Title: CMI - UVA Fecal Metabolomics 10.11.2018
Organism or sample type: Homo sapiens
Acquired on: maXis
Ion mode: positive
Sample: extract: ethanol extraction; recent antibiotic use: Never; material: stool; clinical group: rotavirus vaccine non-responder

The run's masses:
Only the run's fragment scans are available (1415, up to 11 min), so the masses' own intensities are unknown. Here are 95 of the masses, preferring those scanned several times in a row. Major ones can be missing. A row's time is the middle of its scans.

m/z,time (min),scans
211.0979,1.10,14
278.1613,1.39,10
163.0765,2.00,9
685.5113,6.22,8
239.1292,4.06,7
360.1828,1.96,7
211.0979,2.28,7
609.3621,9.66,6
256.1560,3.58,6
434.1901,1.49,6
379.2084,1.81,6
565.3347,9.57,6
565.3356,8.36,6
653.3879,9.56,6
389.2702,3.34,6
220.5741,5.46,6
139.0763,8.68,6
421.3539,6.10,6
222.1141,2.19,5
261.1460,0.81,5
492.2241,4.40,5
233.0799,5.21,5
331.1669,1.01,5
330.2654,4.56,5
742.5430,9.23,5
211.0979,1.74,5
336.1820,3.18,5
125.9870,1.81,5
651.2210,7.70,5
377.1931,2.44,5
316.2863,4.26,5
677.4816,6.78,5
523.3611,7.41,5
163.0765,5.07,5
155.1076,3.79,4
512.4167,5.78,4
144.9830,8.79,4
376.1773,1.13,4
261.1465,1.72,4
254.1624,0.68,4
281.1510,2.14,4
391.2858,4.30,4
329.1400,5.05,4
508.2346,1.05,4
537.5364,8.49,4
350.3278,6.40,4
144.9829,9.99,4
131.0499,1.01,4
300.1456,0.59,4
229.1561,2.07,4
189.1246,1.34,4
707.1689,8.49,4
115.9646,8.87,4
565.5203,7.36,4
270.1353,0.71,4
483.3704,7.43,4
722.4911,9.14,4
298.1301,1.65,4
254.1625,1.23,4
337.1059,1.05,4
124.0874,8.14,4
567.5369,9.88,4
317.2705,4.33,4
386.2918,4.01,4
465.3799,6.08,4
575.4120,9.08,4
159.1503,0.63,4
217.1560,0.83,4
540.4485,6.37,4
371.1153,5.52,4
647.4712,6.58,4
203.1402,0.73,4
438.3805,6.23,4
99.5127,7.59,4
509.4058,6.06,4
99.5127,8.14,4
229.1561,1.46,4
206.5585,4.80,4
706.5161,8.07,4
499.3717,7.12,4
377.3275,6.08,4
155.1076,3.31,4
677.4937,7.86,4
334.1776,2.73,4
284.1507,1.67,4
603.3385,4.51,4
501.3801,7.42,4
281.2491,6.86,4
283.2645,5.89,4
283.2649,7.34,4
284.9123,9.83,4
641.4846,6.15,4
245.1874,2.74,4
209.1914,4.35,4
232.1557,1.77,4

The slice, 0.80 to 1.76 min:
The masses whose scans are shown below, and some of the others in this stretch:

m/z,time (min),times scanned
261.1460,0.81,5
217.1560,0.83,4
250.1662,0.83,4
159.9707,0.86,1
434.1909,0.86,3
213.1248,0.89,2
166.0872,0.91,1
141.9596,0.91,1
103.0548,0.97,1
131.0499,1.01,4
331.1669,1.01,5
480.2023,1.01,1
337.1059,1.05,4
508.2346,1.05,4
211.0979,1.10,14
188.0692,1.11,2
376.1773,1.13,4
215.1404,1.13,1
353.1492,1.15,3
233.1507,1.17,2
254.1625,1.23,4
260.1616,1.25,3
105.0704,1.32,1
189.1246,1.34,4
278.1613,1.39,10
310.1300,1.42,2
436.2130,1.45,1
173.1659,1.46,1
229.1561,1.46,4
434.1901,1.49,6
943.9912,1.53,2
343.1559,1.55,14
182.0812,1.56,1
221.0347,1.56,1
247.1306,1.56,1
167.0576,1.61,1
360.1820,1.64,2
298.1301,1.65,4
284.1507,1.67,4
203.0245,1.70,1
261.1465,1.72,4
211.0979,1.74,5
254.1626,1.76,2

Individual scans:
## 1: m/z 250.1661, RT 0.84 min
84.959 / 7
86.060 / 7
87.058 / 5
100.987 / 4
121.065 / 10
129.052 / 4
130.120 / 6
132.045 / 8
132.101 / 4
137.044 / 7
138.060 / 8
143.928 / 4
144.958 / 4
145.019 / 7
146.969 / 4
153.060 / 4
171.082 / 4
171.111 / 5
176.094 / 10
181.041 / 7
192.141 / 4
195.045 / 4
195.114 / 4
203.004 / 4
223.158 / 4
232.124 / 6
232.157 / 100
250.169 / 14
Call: Ion C11H24NO5+, likely [M+H]+ of C11H23NO5; structure open. This scan alone may not settle the call.
Ranked candidates for C11H23NO5 [M+H]+:
11% CCCC(C)NC(C=O)C(O)C(O)C(O)CO
7% 1-butyl-2,6-bis(hydroxymethyl)piperidine-3,4,5-triol, CCCCN1C(CO)C(O)C(O)C(O)C1CO
82% none of these

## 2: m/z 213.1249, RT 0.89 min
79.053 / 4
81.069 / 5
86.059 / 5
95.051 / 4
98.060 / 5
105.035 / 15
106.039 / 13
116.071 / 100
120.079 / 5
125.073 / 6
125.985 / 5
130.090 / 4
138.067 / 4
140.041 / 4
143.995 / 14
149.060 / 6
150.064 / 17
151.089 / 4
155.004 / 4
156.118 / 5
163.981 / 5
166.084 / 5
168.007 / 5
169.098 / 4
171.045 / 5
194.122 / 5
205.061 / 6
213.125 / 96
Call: Peaks explained: 169.098 C8H13N2O2+, 149.060 C9H9O2+, 116.071 C5H10NO2+, 105.035 C7H5O+, 98.060 C5H8NO+. Best ion formula, uncertain: C10H17N2O3+. Class: Carboxylic acids and derivatives.

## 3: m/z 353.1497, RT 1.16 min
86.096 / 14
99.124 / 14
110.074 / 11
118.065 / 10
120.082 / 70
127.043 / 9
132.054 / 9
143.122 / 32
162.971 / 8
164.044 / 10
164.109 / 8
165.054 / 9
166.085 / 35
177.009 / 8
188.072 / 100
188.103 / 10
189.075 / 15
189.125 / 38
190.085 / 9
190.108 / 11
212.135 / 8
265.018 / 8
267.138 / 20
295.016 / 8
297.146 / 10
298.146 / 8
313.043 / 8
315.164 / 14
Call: Best ion formula, uncertain: C18H22N2NaO4+. This scan alone may not settle the call.

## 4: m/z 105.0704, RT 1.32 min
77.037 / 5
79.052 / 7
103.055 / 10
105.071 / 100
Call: Ion formula C8H9+; adduct and structure open. This scan alone may not settle the call.

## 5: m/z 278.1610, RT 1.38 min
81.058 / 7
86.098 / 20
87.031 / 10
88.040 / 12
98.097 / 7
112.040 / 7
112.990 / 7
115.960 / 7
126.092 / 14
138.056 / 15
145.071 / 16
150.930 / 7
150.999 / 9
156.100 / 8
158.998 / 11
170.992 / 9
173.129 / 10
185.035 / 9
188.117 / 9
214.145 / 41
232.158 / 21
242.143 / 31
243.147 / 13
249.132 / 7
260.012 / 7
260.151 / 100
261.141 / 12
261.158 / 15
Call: Losses from the precursor: H2O to 260.151, CH2O2 + H2O to 214.145. Best ion formula, uncertain: C12H24NO6+.

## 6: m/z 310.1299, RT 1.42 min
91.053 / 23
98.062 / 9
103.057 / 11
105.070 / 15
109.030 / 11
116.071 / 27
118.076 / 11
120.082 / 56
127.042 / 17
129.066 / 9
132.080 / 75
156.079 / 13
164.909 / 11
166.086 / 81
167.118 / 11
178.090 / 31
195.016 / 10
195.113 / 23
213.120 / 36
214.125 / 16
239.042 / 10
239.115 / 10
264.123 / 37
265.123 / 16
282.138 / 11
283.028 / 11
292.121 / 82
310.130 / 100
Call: Best ion formula, uncertain: C15H20NO6+.

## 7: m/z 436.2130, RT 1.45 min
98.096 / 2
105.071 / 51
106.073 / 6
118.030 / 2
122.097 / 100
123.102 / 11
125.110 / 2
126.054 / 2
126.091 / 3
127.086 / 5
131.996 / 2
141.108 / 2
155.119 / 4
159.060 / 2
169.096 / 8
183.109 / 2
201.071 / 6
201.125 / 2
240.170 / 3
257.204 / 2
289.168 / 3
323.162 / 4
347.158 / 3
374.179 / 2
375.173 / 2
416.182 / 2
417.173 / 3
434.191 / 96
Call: Low-mass fragments fit 122.097 C8H12N+, 105.071 C8H9+. Formula: undetermined. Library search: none.

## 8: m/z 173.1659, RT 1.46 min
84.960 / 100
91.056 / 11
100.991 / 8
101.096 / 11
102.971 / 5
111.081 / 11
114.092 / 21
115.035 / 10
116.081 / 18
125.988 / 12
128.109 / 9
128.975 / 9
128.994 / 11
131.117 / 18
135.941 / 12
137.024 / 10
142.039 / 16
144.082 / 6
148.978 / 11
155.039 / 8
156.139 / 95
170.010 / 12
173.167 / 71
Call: Losses from the precursor: NH3 to 156.139, C3H9N to 114.092. Low-mass fragments fit 156.139 C9H18NO+, 114.092 C6H12NO+. Formula: undetermined. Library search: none.

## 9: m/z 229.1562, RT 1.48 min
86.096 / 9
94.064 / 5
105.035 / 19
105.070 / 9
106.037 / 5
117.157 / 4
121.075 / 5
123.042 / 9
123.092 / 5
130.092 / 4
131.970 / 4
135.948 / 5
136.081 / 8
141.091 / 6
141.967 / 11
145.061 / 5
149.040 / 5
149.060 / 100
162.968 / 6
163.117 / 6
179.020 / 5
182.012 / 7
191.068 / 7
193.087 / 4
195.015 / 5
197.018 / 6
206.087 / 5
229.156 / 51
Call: Low-mass fragments fit 105.070 C8H9+, 86.096 C5H12N+. Formula: undetermined. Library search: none.

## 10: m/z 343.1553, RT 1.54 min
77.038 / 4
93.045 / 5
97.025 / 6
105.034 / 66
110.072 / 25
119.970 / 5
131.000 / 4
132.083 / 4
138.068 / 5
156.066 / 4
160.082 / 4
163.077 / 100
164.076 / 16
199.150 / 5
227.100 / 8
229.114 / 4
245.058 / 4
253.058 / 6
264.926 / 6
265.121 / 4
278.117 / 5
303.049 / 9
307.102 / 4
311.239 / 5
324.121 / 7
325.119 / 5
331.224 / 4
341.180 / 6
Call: Likely Di(propylene glycol) dibenzoate, CC(COCC(C)OC(=O)c1ccccc1)OC(=O)c1ccccc1 or a close isomer (C20H22O5, [M+H]+).
Ranked candidates for C20H22O5 [M+H]+:
43% Di(propylene glycol) dibenzoate, CC(COCC(C)OC(=O)c1ccccc1)OC(=O)c1ccccc1
25% 2-(2-benzoyloxypropoxy)propyl benzoate, CC(COC(=O)c1ccccc1)OCC(C)OC(=O)c1ccccc1
7% 3-(3-benzoyloxypropoxy)propyl benzoate, O=C(OCCCOCCCOC(=O)c1ccccc1)c1ccccc1
25% none of these

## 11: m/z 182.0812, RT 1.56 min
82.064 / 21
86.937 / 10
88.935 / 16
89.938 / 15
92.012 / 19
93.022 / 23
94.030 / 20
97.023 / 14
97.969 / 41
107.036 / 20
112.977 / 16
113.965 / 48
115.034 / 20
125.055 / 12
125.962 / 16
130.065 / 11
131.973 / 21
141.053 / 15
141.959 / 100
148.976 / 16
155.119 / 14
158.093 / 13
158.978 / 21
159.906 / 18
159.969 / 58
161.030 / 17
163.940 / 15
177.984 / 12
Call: Low-mass fragments fit 130.065 C9H8N+. Formula: undetermined. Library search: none.

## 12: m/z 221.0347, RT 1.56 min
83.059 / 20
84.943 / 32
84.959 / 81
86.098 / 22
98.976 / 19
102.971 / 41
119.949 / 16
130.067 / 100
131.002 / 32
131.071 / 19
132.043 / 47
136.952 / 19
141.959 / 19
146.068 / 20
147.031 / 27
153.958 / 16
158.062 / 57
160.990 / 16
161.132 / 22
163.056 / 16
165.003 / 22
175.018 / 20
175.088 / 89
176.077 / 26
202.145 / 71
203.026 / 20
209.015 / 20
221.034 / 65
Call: Formula: undetermined. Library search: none.

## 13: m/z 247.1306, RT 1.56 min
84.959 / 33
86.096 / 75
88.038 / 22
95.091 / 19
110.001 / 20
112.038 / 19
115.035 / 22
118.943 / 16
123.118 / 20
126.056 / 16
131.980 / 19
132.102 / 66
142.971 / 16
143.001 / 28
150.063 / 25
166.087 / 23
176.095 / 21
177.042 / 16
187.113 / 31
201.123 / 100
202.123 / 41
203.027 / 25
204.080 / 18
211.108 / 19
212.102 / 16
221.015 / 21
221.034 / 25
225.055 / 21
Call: Losses from the precursor: 2 H2O to 211.108. Best ion formula, uncertain: C10H19N2O5+. This scan alone may not settle the call. Much of the strong signal is not assigned to this ion.

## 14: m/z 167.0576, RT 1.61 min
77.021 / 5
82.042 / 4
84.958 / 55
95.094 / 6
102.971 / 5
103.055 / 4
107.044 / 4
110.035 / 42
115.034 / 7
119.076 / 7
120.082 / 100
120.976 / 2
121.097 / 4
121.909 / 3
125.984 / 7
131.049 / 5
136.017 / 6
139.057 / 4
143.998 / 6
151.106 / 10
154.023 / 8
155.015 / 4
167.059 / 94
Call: Low-mass fragments fit 110.035 C4H4N3O+. Formula: undetermined. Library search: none.

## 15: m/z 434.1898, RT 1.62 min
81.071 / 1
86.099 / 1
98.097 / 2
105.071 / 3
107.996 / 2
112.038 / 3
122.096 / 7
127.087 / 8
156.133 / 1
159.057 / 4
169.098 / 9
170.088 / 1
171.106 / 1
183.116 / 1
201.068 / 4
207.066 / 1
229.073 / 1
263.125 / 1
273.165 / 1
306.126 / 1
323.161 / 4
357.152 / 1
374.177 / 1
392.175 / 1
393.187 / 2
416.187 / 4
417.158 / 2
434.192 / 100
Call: Best ion formula, uncertain: C17H32N5O4S2+. This scan alone may not settle the call.

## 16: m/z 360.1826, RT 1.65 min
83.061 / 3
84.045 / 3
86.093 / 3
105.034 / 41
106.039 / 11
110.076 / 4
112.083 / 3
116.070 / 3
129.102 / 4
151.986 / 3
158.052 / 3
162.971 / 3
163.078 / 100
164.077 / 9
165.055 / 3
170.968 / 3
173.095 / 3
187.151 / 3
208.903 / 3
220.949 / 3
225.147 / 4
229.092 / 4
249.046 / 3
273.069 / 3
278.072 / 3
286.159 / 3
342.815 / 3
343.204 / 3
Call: Ion formula C20H26NO5+; adduct and structure open. This scan alone may not settle the call. Much of the strong signal is not assigned to this ion.

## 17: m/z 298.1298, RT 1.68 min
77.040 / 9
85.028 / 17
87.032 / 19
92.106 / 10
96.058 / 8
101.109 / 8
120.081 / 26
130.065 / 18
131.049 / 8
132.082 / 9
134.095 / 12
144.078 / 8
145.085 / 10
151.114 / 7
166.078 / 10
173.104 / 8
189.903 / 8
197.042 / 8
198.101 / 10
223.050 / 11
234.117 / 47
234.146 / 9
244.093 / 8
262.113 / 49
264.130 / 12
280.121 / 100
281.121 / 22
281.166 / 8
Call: Assigned product ions: 132.082 C9H10N+, 131.049 C9H7O+, 130.065 C9H8N+, 120.081 C8H10N+, 77.040 C6H5+. Ion formula C14H20NO6+; adduct and structure open.

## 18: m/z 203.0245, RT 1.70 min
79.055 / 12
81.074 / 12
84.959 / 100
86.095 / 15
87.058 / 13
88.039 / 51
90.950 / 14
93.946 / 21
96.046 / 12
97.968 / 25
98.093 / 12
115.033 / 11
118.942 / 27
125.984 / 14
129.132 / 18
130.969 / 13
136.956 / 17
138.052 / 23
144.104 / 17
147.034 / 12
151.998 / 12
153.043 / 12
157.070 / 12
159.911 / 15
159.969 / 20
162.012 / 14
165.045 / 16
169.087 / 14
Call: Formula: undetermined. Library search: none.

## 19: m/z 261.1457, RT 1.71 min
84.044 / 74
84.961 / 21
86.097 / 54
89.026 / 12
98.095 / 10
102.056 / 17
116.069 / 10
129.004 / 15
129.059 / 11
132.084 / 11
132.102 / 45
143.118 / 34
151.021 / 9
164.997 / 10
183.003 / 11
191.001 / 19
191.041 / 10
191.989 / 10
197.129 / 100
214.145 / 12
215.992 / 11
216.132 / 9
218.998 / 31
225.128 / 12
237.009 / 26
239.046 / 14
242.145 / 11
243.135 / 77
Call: Losses from the precursor: H2O to 243.135, CH2O2 + H2O to 197.129, C5H7NO3 to 132.102. Ion C11H21N2O5+, likely [M+H]+ of C11H20N2O5; structure open. Class: Carboxylic acids and derivatives.
Ranked candidates for C11H20N2O5 [M+H]+:
14% glutamylisoleucine, CCC(C)C(NC(=O)C(N)CCC(=O)O)C(=O)O
7% Glu-Leu, CC(C)CC(NC(=O)C(N)CCC(=O)O)C(=O)O
5% gamma-Glu-Ile, CCC(C)C(NC(=O)CCC(N)C(=O)O)C(=O)O
74% none of these

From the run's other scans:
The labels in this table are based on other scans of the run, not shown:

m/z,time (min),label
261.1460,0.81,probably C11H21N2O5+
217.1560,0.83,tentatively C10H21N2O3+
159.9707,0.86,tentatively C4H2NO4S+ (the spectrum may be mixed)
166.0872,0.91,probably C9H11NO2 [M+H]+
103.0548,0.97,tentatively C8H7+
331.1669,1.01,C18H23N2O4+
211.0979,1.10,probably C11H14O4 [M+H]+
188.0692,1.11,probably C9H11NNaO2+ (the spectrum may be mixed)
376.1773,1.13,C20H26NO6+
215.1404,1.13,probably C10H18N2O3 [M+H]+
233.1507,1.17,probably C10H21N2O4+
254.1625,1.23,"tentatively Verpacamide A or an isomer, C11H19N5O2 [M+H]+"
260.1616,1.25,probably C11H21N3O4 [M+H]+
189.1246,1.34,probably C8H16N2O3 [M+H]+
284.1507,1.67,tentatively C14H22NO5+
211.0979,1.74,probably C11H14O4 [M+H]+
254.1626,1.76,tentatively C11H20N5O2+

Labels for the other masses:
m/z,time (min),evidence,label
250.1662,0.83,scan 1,probably C11H23NO5 [M+H]+
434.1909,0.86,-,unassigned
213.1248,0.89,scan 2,tentatively C10H17N2O3+
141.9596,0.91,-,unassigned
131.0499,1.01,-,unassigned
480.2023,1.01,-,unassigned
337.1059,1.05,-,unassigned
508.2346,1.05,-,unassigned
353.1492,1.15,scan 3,tentatively C18H22N2NaO4+
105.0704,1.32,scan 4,probably C8H9+
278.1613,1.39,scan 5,tentatively C12H24NO6+
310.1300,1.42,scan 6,tentatively C15H20NO6+
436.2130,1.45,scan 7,unassigned
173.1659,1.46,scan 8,unassigned
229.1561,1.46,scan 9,unassigned
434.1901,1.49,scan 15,tentatively C17H32N5O4S2+
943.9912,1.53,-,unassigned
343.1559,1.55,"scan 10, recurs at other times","likely Di(propylene glycol) dibenzoate or an isomer, C20H22O5 [M+H]+, usually a lab contaminant (perhaps background, or a peak's tail)"
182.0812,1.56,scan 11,unassigned
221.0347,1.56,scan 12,unassigned
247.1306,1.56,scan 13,tentatively C10H19N2O5+ (the spectrum may be mixed)
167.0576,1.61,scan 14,unassigned
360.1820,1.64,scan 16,probably C20H26NO5+ (the spectrum may be mixed)
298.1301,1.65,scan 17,probably C14H20NO6+
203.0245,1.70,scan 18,unassigned
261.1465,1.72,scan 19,probably C11H20N2O5 [M+H]+